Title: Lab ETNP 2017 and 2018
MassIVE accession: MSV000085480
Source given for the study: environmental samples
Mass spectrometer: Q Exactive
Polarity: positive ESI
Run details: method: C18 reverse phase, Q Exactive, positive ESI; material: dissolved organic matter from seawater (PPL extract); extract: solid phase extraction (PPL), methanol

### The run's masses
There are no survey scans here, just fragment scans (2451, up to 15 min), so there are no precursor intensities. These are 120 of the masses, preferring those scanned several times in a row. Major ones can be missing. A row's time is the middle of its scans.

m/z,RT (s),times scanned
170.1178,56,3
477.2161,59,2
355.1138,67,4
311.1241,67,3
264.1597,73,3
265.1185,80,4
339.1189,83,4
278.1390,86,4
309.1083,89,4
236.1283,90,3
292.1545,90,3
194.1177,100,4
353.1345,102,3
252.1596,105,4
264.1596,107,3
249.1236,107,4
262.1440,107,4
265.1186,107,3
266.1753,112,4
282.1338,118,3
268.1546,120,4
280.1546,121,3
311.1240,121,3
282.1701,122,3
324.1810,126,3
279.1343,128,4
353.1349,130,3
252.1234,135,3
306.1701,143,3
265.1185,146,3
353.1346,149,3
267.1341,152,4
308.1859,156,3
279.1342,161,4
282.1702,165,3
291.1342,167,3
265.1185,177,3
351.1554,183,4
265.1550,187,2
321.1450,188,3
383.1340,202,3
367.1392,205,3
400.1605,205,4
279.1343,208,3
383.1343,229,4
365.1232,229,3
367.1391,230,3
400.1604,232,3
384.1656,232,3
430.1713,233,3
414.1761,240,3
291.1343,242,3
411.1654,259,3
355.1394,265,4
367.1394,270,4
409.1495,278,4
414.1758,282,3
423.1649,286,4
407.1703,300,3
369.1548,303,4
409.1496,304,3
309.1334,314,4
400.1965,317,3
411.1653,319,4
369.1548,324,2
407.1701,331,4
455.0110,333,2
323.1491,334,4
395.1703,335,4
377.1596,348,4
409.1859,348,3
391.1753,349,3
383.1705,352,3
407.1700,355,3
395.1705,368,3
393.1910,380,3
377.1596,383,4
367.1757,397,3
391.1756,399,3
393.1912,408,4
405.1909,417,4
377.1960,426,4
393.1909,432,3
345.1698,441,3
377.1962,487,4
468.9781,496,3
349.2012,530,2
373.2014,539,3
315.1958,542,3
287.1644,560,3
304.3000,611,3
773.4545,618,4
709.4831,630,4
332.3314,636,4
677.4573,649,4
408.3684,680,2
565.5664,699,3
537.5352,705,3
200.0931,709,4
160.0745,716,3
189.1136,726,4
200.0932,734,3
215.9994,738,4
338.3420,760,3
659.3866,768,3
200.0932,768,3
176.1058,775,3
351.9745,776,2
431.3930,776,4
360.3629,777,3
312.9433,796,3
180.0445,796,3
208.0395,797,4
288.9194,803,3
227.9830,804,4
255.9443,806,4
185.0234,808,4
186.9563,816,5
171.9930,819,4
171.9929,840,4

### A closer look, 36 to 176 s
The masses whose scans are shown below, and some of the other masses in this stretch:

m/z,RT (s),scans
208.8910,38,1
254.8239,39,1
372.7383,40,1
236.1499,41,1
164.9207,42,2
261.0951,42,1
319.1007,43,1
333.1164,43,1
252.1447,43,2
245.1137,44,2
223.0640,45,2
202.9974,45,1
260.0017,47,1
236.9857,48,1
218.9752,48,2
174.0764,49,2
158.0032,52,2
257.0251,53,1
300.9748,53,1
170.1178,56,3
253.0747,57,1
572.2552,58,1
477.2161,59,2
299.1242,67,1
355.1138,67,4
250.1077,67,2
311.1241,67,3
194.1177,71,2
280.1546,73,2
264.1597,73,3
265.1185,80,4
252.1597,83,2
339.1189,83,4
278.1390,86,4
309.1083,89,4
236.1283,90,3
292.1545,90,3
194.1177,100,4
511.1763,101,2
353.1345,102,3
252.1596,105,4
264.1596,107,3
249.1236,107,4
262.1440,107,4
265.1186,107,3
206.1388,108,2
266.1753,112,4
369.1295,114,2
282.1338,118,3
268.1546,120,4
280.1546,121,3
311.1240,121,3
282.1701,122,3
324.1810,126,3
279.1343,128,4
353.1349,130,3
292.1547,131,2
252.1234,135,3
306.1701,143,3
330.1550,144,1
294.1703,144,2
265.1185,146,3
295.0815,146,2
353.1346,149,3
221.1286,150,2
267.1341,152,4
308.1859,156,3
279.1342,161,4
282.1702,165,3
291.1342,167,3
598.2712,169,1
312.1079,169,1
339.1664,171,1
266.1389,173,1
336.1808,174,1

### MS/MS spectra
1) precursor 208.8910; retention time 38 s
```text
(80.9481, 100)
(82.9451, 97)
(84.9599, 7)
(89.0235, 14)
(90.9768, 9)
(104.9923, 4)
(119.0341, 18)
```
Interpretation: Likely inorganic or metal-containing ion.

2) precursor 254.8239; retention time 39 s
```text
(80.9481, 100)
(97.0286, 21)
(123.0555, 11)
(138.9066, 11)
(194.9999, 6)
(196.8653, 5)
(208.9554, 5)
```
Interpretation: Probably not a sample metabolite as such: salt cluster ion, Cl4Na5+.

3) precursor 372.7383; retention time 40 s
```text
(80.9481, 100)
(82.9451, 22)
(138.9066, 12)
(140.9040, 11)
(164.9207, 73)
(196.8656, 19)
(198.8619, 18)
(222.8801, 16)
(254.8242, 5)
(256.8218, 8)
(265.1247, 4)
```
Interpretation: Likely inorganic or metal-containing ion.

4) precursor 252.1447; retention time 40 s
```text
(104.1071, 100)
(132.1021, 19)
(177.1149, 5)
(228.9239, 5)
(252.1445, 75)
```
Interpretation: Assigned product ions: 132.1021 C6H14NO2+, 104.1071 C5H14NO+. Likely formula C10H22NO6 ([M]+, ion C10H22NO6+).
Structure candidates for C10H22NO6 [M]+, most likely first:
C[N+](C)(C)CCOC(=O)C(O)C(O)C(O)CO (in silico) 0.20
other 0.80

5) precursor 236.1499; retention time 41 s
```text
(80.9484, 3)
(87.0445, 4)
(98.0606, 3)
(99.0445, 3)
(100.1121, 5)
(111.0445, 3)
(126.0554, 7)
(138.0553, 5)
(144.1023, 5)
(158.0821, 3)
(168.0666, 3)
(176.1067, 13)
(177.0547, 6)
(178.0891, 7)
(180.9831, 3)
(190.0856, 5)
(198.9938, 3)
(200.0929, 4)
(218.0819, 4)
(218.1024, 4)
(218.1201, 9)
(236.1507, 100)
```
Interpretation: Fragments with one fitting formula: 144.1023 C7H14NO2+, 100.1121 C6H14N+, 87.0445 C4H7O2+. Formula: undetermined. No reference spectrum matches.

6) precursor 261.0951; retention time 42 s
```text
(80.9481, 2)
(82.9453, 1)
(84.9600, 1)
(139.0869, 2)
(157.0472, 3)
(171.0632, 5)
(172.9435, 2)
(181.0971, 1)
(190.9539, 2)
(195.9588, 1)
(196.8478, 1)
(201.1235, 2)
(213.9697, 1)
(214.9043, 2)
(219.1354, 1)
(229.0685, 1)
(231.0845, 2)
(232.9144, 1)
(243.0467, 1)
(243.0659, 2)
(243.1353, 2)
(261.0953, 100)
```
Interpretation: Losses from the precursor: CH2O to 231.0845, CH4O to 229.0685. Fragments with one fitting formula: 139.0869 C7H11N2O+. Formula: undetermined. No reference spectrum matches.

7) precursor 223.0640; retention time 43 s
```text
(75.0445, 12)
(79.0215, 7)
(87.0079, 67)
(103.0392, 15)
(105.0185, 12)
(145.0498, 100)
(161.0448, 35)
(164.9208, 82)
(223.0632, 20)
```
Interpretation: Fragments with one fitting formula: 161.0448 C6H9O5+, 145.0498 C6H9O4+, 103.0392 C4H7O3+, 87.0079 C3H3O3+, 75.0445 C3H7O2+. Formula: undetermined. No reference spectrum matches.

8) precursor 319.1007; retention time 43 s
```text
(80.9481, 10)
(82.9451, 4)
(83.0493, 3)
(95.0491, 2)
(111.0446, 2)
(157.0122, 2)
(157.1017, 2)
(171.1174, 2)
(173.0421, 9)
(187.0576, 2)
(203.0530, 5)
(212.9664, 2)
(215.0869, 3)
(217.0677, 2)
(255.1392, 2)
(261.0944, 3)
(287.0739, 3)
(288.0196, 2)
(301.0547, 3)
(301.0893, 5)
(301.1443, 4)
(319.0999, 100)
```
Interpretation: Losses from the precursor: H2O to 301.0893, CH4O to 287.0739, C5H8O4 to 187.0576, C6H10O4 to 173.0421. Best ion formula, uncertain: C11H20NaO9+. This ion alone may not settle the call.

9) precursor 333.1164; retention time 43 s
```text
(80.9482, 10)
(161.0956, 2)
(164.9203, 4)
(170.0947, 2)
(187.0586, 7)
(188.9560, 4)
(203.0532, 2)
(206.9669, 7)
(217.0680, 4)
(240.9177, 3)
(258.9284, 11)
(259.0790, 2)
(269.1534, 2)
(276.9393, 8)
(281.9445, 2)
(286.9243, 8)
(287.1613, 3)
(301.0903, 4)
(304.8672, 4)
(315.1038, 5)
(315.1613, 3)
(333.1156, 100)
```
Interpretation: Losses from the precursor: CH4O to 301.0903, C6H10O4 to 187.0586. Formula: undetermined. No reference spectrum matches.

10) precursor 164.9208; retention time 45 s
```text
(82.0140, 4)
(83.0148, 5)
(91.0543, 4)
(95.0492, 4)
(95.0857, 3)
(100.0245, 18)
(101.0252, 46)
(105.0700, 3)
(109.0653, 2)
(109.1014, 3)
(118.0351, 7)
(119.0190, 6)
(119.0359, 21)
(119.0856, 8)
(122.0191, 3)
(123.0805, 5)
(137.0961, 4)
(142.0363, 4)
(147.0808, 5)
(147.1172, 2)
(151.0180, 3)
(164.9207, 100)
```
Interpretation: Formula: undetermined. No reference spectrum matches.

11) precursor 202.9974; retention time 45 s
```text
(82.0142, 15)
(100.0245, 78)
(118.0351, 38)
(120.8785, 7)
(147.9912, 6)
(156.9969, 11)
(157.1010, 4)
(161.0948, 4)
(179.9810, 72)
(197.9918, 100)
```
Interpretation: Probably not a sample metabolite as such: magnesium adduct ion, MgC4H7N2O4S+.

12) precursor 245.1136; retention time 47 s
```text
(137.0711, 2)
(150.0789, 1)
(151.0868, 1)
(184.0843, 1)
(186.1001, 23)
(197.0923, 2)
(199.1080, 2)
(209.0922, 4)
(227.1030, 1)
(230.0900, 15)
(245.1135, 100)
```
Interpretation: Losses from the precursor: 2 H2O to 209.0922. [M+H]+ of C10H16N2O5, probably Palythine, COC1=C(NCC(=O)O)CC(O)(CO)CC1=N. Class: Carboxylic acids and derivatives.
Structure candidates for C10H16N2O5 [M+H]+, most likely first:
Palythine, COC1=C(NCC(=O)O)CC(O)(CO)CC1=N 0.79
other 0.21

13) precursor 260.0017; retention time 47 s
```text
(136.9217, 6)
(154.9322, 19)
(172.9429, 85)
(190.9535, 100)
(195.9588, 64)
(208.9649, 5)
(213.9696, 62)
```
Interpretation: Likely inorganic or metal-containing ion.

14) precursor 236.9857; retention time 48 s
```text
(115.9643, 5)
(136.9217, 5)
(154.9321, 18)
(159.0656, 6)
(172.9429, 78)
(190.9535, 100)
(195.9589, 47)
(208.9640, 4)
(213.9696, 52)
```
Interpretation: Likely inorganic or metal-containing ion.

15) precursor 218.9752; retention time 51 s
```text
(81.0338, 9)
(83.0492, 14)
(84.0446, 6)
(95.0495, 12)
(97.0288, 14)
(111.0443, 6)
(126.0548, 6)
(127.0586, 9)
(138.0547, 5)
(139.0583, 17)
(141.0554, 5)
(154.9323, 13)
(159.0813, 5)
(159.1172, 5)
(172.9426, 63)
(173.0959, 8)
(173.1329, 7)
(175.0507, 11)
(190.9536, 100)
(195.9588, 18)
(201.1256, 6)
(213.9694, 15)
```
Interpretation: Likely inorganic or metal-containing ion. This scan alone may not settle the call.

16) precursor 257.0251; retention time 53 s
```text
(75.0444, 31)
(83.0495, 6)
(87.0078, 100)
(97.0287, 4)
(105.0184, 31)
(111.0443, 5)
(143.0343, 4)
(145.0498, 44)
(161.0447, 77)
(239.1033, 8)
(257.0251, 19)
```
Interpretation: Fragments with one fitting formula: 161.0447 C6H9O5+, 145.0498 C6H9O4+, 105.0184 C3H5O4+, 87.0078 C3H3O3+. Formula: undetermined. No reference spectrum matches.

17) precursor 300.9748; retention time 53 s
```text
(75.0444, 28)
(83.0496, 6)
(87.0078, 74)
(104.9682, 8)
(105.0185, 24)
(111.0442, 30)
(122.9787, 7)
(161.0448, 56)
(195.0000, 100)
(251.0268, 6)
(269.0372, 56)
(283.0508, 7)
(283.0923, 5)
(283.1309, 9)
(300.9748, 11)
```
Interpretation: Fragments with one fitting formula: 87.0078 C3H3O3+, 83.0496 C5H7O+, 75.0444 C3H7O2+. Formula: undetermined. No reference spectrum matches.

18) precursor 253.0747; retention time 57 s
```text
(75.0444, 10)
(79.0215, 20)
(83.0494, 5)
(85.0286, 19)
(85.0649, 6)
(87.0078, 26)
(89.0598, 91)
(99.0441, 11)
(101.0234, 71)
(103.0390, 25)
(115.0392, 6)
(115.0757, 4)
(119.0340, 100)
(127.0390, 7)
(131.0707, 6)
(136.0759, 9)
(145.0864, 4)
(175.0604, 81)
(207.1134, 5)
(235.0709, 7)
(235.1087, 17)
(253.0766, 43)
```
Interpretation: Fragments with one fitting formula: 119.0340 C4H7O4+, 103.0390 C4H7O3+, 101.0234 C4H5O3+, 89.0598 C4H9O2+, 87.0078 C3H3O3+. Often a marker: 89.0598 (polyethylene glycol unit); isomers are possible. Tentative formulas, best first: C9H17O6S+, score 0.39. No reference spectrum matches.

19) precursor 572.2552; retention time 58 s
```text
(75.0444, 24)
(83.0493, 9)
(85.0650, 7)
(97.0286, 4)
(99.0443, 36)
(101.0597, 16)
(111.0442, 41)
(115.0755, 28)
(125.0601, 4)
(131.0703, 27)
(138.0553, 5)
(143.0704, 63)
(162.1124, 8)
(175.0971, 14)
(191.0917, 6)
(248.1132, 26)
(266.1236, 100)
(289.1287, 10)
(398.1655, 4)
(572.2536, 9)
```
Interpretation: Best ion formula, uncertain: C23H42NO15+.

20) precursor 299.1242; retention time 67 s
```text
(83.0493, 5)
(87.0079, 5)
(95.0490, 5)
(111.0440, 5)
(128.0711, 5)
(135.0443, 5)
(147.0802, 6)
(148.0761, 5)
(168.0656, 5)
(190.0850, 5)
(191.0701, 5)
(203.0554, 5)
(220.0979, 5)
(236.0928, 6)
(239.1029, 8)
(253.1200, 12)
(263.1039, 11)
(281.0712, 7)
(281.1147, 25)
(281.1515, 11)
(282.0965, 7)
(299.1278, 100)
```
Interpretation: Losses from the precursor: H2O to 281.1147, 2 H2O to 263.1039, CH2O2 to 253.1200, C2H4O2 to 239.1029. Fragments with one fitting formula: 168.0656 C8H10NO3+, 147.0802 C10H11O+, 128.0711 C6H10NO2+, 87.0079 C3H3O3+, 83.0493 C5H7O+. Formula: undetermined. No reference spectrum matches.

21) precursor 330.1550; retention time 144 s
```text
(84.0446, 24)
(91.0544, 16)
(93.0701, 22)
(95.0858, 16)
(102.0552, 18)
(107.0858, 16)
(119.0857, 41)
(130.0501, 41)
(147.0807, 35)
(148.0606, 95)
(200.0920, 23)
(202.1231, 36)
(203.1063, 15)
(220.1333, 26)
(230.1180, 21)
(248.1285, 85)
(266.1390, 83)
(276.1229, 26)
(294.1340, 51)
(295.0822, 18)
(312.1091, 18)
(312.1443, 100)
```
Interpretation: Composition C15H24NO7+; not identified further.

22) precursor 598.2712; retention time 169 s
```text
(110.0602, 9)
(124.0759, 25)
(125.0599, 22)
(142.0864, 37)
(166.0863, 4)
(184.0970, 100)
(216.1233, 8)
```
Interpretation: Best ion formula, uncertain: C25H44NO15+.

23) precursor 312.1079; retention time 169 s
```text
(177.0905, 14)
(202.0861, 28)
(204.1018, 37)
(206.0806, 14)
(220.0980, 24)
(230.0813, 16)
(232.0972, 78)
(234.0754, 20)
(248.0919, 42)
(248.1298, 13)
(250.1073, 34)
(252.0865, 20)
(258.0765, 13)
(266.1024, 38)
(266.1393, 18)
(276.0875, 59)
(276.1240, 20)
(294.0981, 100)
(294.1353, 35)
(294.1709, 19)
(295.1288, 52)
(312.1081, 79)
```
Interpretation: Fragment formulas: 294.0981 C14H16NO6+, 232.0972 C13H14NO3+. Likely formula C14H17NO7 ([M+H]+, ion C14H18NO7+).

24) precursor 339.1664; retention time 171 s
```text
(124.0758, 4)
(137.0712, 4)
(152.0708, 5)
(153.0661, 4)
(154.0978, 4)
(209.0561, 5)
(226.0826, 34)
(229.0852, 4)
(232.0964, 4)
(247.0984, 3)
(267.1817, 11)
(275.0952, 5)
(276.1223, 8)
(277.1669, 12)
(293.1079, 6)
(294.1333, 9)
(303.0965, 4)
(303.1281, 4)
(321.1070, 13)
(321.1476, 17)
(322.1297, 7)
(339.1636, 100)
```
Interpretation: Fragments with one fitting formula: 154.0978 C7H12N3O+, 153.0661 C7H9N2O2+, 152.0708 C8H10NO2+, 137.0712 C7H9N2O+, 124.0758 C7H10NO+. Formula: undetermined. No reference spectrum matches.

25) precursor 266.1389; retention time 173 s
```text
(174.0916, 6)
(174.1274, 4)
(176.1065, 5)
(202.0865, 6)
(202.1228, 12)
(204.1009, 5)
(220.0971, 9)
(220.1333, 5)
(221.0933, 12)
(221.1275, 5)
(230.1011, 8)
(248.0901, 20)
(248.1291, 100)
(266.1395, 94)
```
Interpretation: Probably not a sample metabolite as such: calcium adduct ion, CaC11H25NO2Na+.

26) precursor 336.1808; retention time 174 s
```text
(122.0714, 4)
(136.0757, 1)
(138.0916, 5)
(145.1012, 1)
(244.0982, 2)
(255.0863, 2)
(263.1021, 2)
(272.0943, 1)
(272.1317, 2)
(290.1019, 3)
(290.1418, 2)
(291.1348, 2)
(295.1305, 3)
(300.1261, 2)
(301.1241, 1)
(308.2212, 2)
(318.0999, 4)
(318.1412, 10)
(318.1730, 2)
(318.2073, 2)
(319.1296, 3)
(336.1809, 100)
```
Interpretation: Best ion formula, uncertain: C18H26NO5+. This scan alone may not settle the call.

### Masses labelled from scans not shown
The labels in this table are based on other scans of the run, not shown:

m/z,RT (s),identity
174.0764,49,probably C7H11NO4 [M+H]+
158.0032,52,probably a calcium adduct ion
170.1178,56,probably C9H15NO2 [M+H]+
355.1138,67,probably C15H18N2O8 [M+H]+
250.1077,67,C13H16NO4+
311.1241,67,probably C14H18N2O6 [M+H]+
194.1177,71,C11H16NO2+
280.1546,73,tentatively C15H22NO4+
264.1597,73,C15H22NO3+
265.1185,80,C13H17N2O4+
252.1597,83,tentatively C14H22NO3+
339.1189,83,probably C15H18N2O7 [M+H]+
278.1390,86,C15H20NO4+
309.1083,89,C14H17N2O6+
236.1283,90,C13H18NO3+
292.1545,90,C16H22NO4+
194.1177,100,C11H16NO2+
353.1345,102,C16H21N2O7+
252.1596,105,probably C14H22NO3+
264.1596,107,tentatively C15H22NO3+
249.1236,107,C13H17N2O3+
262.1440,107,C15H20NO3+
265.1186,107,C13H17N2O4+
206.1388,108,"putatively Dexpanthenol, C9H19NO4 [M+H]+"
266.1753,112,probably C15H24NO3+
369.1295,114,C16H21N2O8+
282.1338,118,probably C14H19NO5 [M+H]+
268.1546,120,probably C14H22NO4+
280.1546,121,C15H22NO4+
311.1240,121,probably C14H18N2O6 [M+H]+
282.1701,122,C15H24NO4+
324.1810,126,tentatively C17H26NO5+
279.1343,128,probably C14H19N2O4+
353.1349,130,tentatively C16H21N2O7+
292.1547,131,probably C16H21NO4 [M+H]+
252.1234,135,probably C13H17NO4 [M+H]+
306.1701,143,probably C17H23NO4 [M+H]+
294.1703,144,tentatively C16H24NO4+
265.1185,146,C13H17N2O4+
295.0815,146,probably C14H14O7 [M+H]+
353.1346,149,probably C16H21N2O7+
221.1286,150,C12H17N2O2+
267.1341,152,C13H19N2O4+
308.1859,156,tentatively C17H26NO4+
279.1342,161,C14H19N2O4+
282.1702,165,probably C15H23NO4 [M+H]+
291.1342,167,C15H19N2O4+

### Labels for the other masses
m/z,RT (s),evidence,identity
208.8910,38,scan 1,probably an inorganic or metal-containing ion
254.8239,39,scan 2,probably a salt cluster ion
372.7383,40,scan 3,probably an inorganic or metal-containing ion
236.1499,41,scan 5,no label
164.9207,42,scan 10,no label
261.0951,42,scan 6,no label
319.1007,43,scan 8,tentatively C11H20NaO9+
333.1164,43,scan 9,no label
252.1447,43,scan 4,probably C10H22NO6 [M]+
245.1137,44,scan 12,"likely Palythine, C10H16N2O5 [M+H]+"
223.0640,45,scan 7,no label
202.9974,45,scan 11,probably a magnesium adduct ion
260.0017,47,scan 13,probably an inorganic or metal-containing ion
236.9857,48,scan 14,probably an inorganic or metal-containing ion
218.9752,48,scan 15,probably an inorganic or metal-containing ion
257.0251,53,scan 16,no label
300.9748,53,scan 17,no label
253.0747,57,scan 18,no label
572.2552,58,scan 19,tentatively C23H42NO15+
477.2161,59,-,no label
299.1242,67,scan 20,no label
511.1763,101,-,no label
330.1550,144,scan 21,C15H24NO7+
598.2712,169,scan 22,tentatively C25H44NO15+
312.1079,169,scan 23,probably C14H17NO7 [M+H]+
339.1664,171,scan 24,no label
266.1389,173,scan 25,probably a calcium adduct ion
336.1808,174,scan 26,tentatively C18H26NO5+